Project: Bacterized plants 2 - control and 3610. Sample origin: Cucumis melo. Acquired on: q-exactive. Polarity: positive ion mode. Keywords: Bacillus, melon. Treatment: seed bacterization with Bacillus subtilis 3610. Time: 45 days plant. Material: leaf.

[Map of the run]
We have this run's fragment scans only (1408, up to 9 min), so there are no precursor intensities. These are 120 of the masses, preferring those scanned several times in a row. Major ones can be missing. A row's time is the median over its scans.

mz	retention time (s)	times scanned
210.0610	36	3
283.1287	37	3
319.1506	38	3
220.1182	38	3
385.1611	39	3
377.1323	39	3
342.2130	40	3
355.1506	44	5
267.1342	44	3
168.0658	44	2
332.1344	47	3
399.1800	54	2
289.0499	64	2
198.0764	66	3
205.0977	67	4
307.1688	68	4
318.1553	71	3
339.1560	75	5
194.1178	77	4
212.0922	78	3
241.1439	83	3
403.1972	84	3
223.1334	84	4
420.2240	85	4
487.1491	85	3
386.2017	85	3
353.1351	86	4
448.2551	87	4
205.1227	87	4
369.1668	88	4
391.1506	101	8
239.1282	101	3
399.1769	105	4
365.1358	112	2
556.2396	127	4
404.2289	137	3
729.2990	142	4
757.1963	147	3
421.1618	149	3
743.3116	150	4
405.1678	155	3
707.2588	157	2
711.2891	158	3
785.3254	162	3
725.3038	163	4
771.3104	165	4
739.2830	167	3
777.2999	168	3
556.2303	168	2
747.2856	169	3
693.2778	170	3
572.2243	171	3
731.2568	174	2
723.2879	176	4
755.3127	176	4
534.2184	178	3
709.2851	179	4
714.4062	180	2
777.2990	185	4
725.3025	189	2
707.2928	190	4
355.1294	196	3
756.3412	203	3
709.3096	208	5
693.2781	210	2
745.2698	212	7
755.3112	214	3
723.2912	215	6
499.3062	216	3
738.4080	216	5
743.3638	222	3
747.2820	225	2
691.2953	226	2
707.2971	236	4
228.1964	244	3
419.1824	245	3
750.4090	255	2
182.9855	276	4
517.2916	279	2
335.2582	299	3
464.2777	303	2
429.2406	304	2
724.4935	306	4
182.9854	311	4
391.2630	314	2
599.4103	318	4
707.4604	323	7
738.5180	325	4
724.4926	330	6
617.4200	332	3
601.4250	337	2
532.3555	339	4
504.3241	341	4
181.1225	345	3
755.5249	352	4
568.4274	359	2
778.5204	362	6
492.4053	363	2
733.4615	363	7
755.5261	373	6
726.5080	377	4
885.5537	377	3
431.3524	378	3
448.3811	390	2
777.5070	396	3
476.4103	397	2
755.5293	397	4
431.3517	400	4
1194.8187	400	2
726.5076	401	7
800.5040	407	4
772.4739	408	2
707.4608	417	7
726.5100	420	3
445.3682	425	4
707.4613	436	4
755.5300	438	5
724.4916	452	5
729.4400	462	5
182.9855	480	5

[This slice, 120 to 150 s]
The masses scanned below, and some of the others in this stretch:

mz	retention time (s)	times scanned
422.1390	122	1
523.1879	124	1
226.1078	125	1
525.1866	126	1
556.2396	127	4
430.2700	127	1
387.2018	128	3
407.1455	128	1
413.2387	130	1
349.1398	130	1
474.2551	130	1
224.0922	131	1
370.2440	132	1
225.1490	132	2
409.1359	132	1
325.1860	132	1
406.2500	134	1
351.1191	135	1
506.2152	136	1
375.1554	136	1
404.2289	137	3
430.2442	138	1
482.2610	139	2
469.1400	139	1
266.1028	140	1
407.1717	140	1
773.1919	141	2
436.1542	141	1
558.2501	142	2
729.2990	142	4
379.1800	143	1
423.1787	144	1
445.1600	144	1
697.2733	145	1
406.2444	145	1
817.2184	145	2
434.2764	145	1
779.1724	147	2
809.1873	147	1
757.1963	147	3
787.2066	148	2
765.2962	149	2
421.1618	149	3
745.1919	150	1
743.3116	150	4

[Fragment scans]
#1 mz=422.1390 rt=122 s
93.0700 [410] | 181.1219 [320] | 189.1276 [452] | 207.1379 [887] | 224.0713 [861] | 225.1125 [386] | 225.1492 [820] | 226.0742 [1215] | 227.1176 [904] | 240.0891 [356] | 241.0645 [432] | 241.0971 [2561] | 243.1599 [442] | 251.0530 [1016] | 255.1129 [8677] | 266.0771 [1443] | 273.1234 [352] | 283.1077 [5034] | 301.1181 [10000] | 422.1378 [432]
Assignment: The ion is C19H24N3O6S+. Confidence 0.96.
Peak formulas, by exact mass: 422.1378 precursor; 301.1181 C16H17N2O4+; 283.1077 C16H15N2O3+; 266.0771 C11H12N3O5+; 255.1129 C15H15N2O2+; 251.0530 C16H11OS+; 241.0971 C14H13N2O2+; 227.1176 C14H15N2O+; 226.0742 C7H16NO5S+; 225.1492 C13H21O3+; 224.0713 C14H10NO2+; 207.1379 C13H19O2+; 189.1276 C13H17O+; 93.0700 C7H9+

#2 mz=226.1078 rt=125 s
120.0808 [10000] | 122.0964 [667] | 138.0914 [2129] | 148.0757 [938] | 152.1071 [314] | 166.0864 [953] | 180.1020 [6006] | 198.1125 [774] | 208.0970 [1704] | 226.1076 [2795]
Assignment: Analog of 3-[5-acetyl-4-(carboxymethyl)-1H-pyrrol-3-yl]propanoic acid (CC(=O)c1[nH]cc(CCC(=O)O)c1CC(=O)O); mass difference -13.9793, +H2 -O. Formula C11H15NO4, [M+H]+. The scaffold is a hypothesis.
Peak formulas, by exact mass: 226.1076 precursor; 208.0970 C11H14NO3+ (loss of H2O); 180.1020 C10H14NO2+ (loss of CH2O2); 166.0864 C9H12NO2+ (loss of C2H4O2); 148.0757 C9H10NO+ (loss of C2H6O3); 138.0914 C8H12NO+ (loss of C3H4O3); 120.0808 C8H10N+

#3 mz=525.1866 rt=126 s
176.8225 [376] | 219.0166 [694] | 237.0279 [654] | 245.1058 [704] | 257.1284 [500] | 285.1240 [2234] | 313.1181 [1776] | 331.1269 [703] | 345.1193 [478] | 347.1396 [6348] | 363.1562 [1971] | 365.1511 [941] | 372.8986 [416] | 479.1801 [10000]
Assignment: Precursor loses CH2O2 to 479.1801. Tentative formulas, best first: C27H29N2O9+, score 0.68. Top candidate: [M+H]+ of C27H28N2O9. Assuming C27H29N2O9+: peaks explained: 479.1801 C26H27N2O7+, 365.1511 C21H21N2O4+, 363.1562 C18H23N2O6+, 347.1396 C21H19N2O3+, 345.1193 C15H21O9+, 313.1181 C17H17N2O4+, 285.1240 C16H17N2O3+, 257.1284 C15H17N2O2+. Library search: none.

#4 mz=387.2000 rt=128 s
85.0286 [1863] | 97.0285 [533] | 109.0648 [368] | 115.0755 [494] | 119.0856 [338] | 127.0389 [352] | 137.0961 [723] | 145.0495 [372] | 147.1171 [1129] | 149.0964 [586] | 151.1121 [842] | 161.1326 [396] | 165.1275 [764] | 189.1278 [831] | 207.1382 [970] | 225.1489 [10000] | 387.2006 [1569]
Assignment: Level 3: related to the [M+H]+ ion of Megastigm-5-en-4-one 9-glucoside, CC1=C(CCC(C)OC2OC(CO)C(O)C(O)C2O)C(C)(C)CCC1=O, with +O -H2 (+13.9793 Da). That gives C19H30O8 ([M+H]+). Treat the relationship as a lead only.
Peak formulas, by exact mass: 387.2006 precursor; 225.1489 C13H21O3+; 207.1382 C13H19O2+; 189.1278 C13H17O+; 165.1275 C11H17O+; 149.0964 C10H13O+; 147.1171 C11H15+; 145.0495 C6H9O4+; 137.0961 C9H13O+; 127.0389 C6H7O3+; 119.0856 C9H11+; 109.0648 C7H9O+; 97.0285 C5H5O2+; 85.0286 C4H5O2+

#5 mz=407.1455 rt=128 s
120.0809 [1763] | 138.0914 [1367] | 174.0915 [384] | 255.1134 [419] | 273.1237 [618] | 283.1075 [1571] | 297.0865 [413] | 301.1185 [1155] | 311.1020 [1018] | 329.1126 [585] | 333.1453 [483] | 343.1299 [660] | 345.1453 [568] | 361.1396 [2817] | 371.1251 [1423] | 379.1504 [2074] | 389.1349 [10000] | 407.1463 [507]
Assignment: Likely formula C19H22N2O8 ([M+H]+, ion C19H23N2O8+). Confidence 0.95.
Peak formulas, by exact mass: 407.1463 precursor; 389.1349 C19H21N2O7+ (loss of H2O); 379.1504 C18H23N2O7+ (loss of CO); 371.1251 C19H19N2O6+ (loss of 2 H2O); 361.1396 C18H21N2O6+ (loss of CH2O2); 345.1453 C18H21N2O5+ (loss of CH2O3); 343.1299 C18H19N2O5+ (loss of CH2O2 + H2O); 333.1453 C17H21N2O5+ (loss of C2H2O3); 329.1126 C17H17N2O5+ (loss of C2H6O3); 311.1020 C17H15N2O4+; 301.1185 C16H17N2O4+; 297.0865 C16H13N2O4+; 283.1075 C16H15N2O3+; 273.1237 C15H17N2O3+; 255.1134 C15H15N2O2+; 138.0914 C8H12NO+; 120.0809 C8H10N+

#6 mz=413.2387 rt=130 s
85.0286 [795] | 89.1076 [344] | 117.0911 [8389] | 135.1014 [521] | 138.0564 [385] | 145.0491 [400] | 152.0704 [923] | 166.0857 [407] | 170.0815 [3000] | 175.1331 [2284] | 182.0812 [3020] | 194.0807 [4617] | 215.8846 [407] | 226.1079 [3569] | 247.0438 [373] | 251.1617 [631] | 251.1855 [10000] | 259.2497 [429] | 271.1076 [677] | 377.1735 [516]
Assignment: Tentative composition C18H37O10+. This ion alone may not settle the call. Confidence 0.79.
Peak formulas, by exact mass: 251.1855 C12H27O5+; 175.1331 C9H19O3+; 135.1014 C6H15O3+; 117.0911 C6H13O2+; 85.0286 C4H5O2+

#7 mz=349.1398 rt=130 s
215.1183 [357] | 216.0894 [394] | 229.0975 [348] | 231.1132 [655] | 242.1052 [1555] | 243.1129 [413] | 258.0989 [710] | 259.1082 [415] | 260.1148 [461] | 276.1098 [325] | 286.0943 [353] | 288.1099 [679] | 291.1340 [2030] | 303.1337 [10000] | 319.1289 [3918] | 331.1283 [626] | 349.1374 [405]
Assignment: Likely formula C17H20N2O6 ([M+H]+, ion C17H21N2O6+). Confidence 0.94.
Peak formulas, by exact mass: 349.1374 precursor; 331.1283 C17H19N2O5+ (loss of H2O); 319.1289 C16H19N2O5+ (loss of CH2O); 303.1337 C16H19N2O4+ (loss of CH2O2); 291.1340 C15H19N2O4+ (loss of C2H2O2); 259.1082 C14H15N2O3+ (loss of C3H6O3); 243.1129 C14H15N2O2+; 242.1052 C14H14N2O2+•; 231.1132 C13H15N2O2+

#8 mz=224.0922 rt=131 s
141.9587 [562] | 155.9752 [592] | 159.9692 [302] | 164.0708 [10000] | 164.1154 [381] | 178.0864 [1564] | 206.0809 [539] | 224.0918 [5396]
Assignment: The ion is C11H14NO4+. Confidence 0.99.
Peak formulas, by exact mass: 224.0918 precursor; 206.0809 C11H12NO3+ (loss of H2O); 178.0864 C10H12NO2+ (loss of CH2O2); 164.0708 C9H10NO2+ (loss of C2H4O2)

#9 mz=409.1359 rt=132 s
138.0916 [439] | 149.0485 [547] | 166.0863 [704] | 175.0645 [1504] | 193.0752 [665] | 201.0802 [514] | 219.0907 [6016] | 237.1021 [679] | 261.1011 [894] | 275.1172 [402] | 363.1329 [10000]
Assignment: Tentative formulas, best first: C20H20F3N2O4+, score 0.20. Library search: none.

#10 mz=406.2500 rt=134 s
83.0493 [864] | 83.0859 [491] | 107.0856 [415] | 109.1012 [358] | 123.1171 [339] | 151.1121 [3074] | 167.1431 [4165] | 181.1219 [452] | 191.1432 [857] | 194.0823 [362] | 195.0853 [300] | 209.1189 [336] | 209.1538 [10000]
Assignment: Fragments with one fitting formula: 167.1431 C11H19O+, 151.1121 C10H15O+, 83.0493 C5H7O+. Tentative formulas, best first: C25H32N3O2+, score 0.25. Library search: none.

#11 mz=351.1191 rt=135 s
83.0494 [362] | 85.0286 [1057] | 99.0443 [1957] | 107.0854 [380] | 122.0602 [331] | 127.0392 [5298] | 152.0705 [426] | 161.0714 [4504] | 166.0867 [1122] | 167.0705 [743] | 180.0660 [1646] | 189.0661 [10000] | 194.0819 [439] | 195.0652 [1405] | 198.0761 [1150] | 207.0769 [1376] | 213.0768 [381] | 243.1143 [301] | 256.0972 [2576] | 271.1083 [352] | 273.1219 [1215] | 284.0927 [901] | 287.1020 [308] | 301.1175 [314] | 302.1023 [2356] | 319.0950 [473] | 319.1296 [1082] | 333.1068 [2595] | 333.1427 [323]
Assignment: The ion is C16H19N2O7+. Confidence 0.99.
Peak formulas, by exact mass: 256.0972 C15H14NO3+ (loss of CH5NO4); 207.0769 C10H11N2O3+; 198.0761 C9H12NO4+; 195.0652 C10H11O4+; 194.0819 C10H12NO3+; 189.0661 C10H9N2O2+; 180.0660 C9H10NO3+; 167.0705 C9H11O3+; 166.0867 C9H12NO2+; 161.0714 C9H9N2O+; 152.0705 C8H10NO2+; 127.0392 C6H7O3+; 99.0443 C5H7O2+; 85.0286 C4H5O2+

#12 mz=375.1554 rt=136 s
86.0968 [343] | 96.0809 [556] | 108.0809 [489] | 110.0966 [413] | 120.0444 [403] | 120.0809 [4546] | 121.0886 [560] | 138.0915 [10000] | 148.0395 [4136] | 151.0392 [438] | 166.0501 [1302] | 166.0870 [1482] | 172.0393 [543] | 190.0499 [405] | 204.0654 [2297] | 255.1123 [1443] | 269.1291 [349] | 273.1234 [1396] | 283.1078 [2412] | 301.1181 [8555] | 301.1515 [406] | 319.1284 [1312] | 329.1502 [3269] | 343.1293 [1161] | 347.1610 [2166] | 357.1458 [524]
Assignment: Likely formula C19H22N2O6 ([M+H]+, ion C19H23N2O6+). Confidence 0.71.
Peak formulas, by exact mass: 357.1458 C19H21N2O5+ (loss of H2O); 347.1610 C18H23N2O5+ (loss of CO); 343.1293 C18H19N2O5+ (loss of CH4O); 329.1502 C18H21N2O4+ (loss of CH2O2); 319.1284 C16H19N2O5+ (loss of C3H4O); 301.1181 C16H17N2O4+ (loss of C3H6O2); 283.1078 C16H15N2O3+ (loss of C3H8O3); 273.1234 C15H17N2O3+; 255.1123 C15H15N2O2+; 204.0654 C11H10NO3+; 190.0499 C10H8NO3+; 172.0393 C10H6NO2+; 166.0870 C9H12NO2+; 166.0501 C8H8NO3+; 151.0392 C8H7O3+; 148.0395 C8H6NO2+; 138.0915 C8H12NO+; 120.0809 C8H10N+; 120.0444 C7H6NO+; 110.0966 C7H12N+; 108.0809 C7H10N+; 96.0809 C6H10N+

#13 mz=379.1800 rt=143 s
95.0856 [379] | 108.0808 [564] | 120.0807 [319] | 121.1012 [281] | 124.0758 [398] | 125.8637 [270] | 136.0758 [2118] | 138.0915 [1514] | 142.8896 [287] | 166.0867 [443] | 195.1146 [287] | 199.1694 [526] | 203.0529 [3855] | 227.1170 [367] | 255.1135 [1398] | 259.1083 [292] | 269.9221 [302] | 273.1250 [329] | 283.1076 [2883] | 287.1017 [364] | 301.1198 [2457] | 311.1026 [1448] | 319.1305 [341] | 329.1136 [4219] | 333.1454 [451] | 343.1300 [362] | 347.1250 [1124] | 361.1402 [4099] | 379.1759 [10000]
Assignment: Fragments with one fitting formula: 166.0867 C9H12NO2+, 138.0915 C8H12NO+, 136.0758 C8H10NO+, 124.0758 C7H10NO+, 121.1012 C9H13+, 120.0807 C8H10N+, 108.0808 C7H10N+, 95.0856 C7H11+. Often a marker: 136.0758 (tyrosine immonium); isomers are possible. Formula: undetermined. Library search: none.

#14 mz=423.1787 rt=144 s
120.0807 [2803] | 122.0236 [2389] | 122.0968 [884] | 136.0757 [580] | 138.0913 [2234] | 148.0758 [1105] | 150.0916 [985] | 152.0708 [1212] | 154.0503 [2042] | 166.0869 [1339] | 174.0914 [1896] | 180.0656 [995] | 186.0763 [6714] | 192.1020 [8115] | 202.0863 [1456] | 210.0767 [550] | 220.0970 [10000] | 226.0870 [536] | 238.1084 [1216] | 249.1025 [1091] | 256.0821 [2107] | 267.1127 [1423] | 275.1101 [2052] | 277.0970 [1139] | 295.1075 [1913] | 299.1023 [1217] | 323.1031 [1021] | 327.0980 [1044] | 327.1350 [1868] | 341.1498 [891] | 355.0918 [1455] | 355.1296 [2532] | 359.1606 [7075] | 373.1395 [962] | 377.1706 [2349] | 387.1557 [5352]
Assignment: Probably not a sample metabolite as such: calcium adduct ion, CaC17H32N2O6Na+. Confidence 0.53.

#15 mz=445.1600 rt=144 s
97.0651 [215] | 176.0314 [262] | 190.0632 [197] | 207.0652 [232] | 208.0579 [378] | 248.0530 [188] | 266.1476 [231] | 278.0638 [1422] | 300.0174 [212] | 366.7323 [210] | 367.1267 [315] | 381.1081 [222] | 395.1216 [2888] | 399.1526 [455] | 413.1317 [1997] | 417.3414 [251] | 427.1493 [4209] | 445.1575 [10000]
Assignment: Precursor loses H2O to 427.1493. Fragments with one fitting formula: 97.0651 C6H9O+. Tentative formulas, best first: C20H26N2NaO8+, score 0.23. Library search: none.

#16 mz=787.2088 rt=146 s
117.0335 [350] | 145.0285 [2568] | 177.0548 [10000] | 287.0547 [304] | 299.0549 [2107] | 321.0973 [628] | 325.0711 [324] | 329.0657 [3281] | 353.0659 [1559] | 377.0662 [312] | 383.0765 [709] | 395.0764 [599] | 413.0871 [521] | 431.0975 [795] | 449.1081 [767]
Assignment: [M+H]+ of C37H38O19: COc1cc(C=CC(=O)OCC2OC(OC3C(c4c(O)cc5oc(-c6ccc(O)c(O)c6)cc(=O)c5c4O)OC(CO)C(O)C3O)C(O)C(O)C2O)ccc1O, or an isomer much like it. Confidence 0.99.
Ranked candidates for C37H38O19 [M+H]+: COc1cc(C=CC(=O)OCC2OC(OC3C(c4c(O)cc5oc(-c6ccc(O)c(O)c6)cc(=O)c5c4O)OC(CO)C(O)C3O)C(O)C(O)C2O)ccc1O (0.19); 7-O-(6-feruoylglucosyl)isoorientin, COc1cc(C=CC(=O)OCC2OC(Oc3cc4oc(-c5ccc(O)c(O)c5)cc(=O)c4c(O)c3C3OC(CO)C(O)C(O)C3O)C(O)C(O)C2O)ccc1O (0.08); not listed (0.73)
Peak formulas, by exact mass: 449.1081 C21H21O11+; 431.0975 C21H19O10+; 413.0871 C21H17O9+; 395.0764 C21H15O8+; 383.0765 C20H15O8+; 353.0659 C19H13O7+; 329.0657 C17H13O7+; 321.0973 C16H17O7+; 299.0549 C16H11O6+; 177.0548 C10H9O3+; 145.0285 C9H5O2+

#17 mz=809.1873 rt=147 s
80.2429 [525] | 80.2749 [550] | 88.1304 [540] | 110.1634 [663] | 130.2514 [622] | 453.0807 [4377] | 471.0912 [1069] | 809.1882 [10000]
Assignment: Comes out with scan 16, and together they fit one molecule, C37H38O19, as [M+H]+ there and [M+Na]+ here. Likely COc1cc(C=CC(=O)OCC2OC(OC3C(c4c(O)cc5oc(-c6ccc(O)c(O)c6)cc(=O)c5c4O)OC(CO)C(O)C3O)C(O)C(O)C2O)ccc1O or a close isomer (C37H38O19, [M+Na]+). This ion alone may not settle the call. Confidence 0.89.

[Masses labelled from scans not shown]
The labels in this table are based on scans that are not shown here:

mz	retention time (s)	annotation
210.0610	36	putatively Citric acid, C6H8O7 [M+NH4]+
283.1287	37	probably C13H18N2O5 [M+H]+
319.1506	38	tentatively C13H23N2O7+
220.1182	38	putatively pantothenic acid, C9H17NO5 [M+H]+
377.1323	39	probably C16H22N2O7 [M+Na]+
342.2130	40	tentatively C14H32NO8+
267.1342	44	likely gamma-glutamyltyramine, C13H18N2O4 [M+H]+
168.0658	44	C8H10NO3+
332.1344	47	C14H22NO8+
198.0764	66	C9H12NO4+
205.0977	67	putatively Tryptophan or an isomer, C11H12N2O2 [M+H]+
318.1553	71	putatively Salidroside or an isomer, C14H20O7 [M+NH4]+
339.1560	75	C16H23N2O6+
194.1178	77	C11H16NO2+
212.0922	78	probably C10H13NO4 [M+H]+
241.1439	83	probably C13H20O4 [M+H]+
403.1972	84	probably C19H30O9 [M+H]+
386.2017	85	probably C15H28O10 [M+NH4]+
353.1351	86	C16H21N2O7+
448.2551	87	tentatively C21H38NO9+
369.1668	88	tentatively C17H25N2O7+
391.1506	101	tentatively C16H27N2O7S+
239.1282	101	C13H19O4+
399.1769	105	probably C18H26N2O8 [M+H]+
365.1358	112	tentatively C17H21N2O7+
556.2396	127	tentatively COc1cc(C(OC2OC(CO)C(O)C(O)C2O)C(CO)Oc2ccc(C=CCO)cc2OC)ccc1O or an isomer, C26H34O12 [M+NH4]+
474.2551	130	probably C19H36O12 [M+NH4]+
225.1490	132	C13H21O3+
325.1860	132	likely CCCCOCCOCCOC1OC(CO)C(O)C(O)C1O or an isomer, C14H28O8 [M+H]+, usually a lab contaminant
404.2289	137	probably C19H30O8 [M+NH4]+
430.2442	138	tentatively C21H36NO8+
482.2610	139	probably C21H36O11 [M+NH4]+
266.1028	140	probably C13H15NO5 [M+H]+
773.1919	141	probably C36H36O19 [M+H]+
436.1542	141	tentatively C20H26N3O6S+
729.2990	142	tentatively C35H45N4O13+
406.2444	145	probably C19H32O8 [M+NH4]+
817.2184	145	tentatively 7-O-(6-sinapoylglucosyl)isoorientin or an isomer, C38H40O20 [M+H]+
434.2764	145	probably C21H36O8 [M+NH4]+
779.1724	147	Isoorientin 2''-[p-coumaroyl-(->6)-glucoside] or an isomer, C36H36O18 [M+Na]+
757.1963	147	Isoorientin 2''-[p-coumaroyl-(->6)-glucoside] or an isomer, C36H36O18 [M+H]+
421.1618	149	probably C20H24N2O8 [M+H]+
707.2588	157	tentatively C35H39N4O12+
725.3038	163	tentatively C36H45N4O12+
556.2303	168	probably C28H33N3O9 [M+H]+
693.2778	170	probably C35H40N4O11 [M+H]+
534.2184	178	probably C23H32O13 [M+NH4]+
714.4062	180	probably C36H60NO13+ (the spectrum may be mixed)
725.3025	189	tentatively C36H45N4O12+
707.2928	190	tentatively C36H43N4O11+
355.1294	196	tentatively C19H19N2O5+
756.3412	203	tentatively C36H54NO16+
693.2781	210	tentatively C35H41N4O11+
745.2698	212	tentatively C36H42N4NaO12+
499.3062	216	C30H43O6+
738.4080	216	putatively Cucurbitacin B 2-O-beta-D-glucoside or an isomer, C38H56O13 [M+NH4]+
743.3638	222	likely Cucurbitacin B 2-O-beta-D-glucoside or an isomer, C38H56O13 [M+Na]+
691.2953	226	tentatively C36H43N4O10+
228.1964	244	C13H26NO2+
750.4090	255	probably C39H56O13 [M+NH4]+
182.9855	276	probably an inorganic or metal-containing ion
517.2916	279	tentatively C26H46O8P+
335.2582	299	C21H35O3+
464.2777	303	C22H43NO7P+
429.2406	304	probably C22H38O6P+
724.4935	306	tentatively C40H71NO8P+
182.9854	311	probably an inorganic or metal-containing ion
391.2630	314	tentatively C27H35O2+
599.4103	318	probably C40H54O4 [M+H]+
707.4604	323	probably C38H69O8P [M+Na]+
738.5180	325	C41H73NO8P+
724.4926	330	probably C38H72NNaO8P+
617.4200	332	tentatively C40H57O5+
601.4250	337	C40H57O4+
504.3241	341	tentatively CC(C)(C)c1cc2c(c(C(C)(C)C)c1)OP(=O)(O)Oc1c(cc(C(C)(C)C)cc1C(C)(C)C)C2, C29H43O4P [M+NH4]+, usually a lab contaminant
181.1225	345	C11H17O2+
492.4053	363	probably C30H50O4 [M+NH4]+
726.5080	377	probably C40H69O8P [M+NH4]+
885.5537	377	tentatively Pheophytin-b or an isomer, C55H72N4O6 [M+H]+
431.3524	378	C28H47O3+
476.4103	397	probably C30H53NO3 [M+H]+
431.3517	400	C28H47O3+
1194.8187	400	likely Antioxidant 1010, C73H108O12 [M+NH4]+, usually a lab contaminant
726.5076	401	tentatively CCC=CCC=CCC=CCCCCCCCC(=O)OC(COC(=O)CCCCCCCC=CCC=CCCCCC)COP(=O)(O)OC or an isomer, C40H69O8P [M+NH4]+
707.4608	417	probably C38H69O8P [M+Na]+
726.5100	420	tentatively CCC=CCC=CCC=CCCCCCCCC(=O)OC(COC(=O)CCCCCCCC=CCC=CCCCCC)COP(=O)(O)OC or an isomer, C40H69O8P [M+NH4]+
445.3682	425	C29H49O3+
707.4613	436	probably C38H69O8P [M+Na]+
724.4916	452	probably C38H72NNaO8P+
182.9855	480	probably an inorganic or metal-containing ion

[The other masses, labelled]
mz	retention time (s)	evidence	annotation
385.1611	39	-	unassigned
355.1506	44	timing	probably [M+H]+ of the molecule that gives 377.1323 (C16H22N2O7)
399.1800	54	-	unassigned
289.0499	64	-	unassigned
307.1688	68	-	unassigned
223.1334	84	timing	probably [M+H-H2O]+ of the molecule that gives 241.1439 (C13H20O4)
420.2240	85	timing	probably [M+NH4]+ of the molecule that gives 403.1972 (C19H30O9)
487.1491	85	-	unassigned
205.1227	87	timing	probably [M+H-2H2O]+ of the molecule that gives 241.1439 (C13H20O4)
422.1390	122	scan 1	C19H24N3O6S+
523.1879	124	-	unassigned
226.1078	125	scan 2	probably C11H15NO4 [M+H]+
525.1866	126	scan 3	unassigned
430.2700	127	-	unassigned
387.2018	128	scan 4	probably C19H30O8 [M+H]+
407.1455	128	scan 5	probably C19H22N2O8 [M+H]+
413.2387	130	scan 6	tentatively C18H37O10+
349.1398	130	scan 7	probably C17H20N2O6 [M+H]+
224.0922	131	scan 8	C11H14NO4+
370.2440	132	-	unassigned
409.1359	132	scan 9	unassigned
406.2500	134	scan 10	unassigned
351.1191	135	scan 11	C16H19N2O7+
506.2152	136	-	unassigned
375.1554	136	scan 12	probably C19H22N2O6 [M+H]+
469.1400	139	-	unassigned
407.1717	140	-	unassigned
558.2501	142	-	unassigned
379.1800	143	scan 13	unassigned
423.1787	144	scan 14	probably a calcium adduct ion
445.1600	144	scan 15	unassigned
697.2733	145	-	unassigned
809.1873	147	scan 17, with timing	probably [M+Na]+ of the molecule that gives 787.2066 (C37H38O19)
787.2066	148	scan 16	COc1cc(C=CC(=O)OCC2OC(OC3C(c4c(O)cc5oc(-c6ccc(O)c(O)c6)cc(=O)c5c4O)OC(CO)C(O)C3O)C(O)C(O)C2O)ccc1O or an isomer, C37H38O19 [M+H]+
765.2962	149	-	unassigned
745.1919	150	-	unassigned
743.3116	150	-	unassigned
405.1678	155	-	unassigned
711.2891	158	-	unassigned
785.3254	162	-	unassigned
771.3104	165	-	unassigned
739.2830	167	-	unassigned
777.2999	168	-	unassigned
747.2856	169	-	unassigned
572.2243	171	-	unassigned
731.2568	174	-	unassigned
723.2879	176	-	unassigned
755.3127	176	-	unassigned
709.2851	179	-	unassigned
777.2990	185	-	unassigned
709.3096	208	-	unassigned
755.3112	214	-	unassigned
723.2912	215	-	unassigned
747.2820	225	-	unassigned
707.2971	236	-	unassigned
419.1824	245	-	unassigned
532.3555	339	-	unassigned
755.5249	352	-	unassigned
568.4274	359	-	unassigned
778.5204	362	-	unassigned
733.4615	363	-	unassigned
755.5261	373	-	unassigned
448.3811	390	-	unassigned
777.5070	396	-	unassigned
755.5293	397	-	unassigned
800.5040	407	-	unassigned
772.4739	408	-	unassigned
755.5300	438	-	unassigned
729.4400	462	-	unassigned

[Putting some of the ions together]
- At 39 s, 2 masses probably come from one molecule, C16H22N2O7: 377.1323 [M+Na]+ and 355.1506 [M+H]+.
- At 83 s, 3 masses probably come from one molecule, C13H20O4: 241.1439 [M+H]+, 223.1334 [M+H-H2O]+ and 205.1227 [M+H-2H2O]+.
- At 84 s, 2 masses probably come from one molecule, C19H30O9: 403.1972 [M+H]+ and 420.2240 [M+NH4]+.
- At 148 s, 2 masses probably come from one molecule, COc1cc(C=CC(=O)OCC2OC(OC3C(c4c(O)cc5oc(-c6ccc(O)c(O)c6)cc(=O)c5c4O)OC(CO)C(O)C3O)C(O)C(O)C2O)ccc1O or an isomer (C37H38O19): 787.2066 [M+H]+ and 809.1873 [M+Na]+.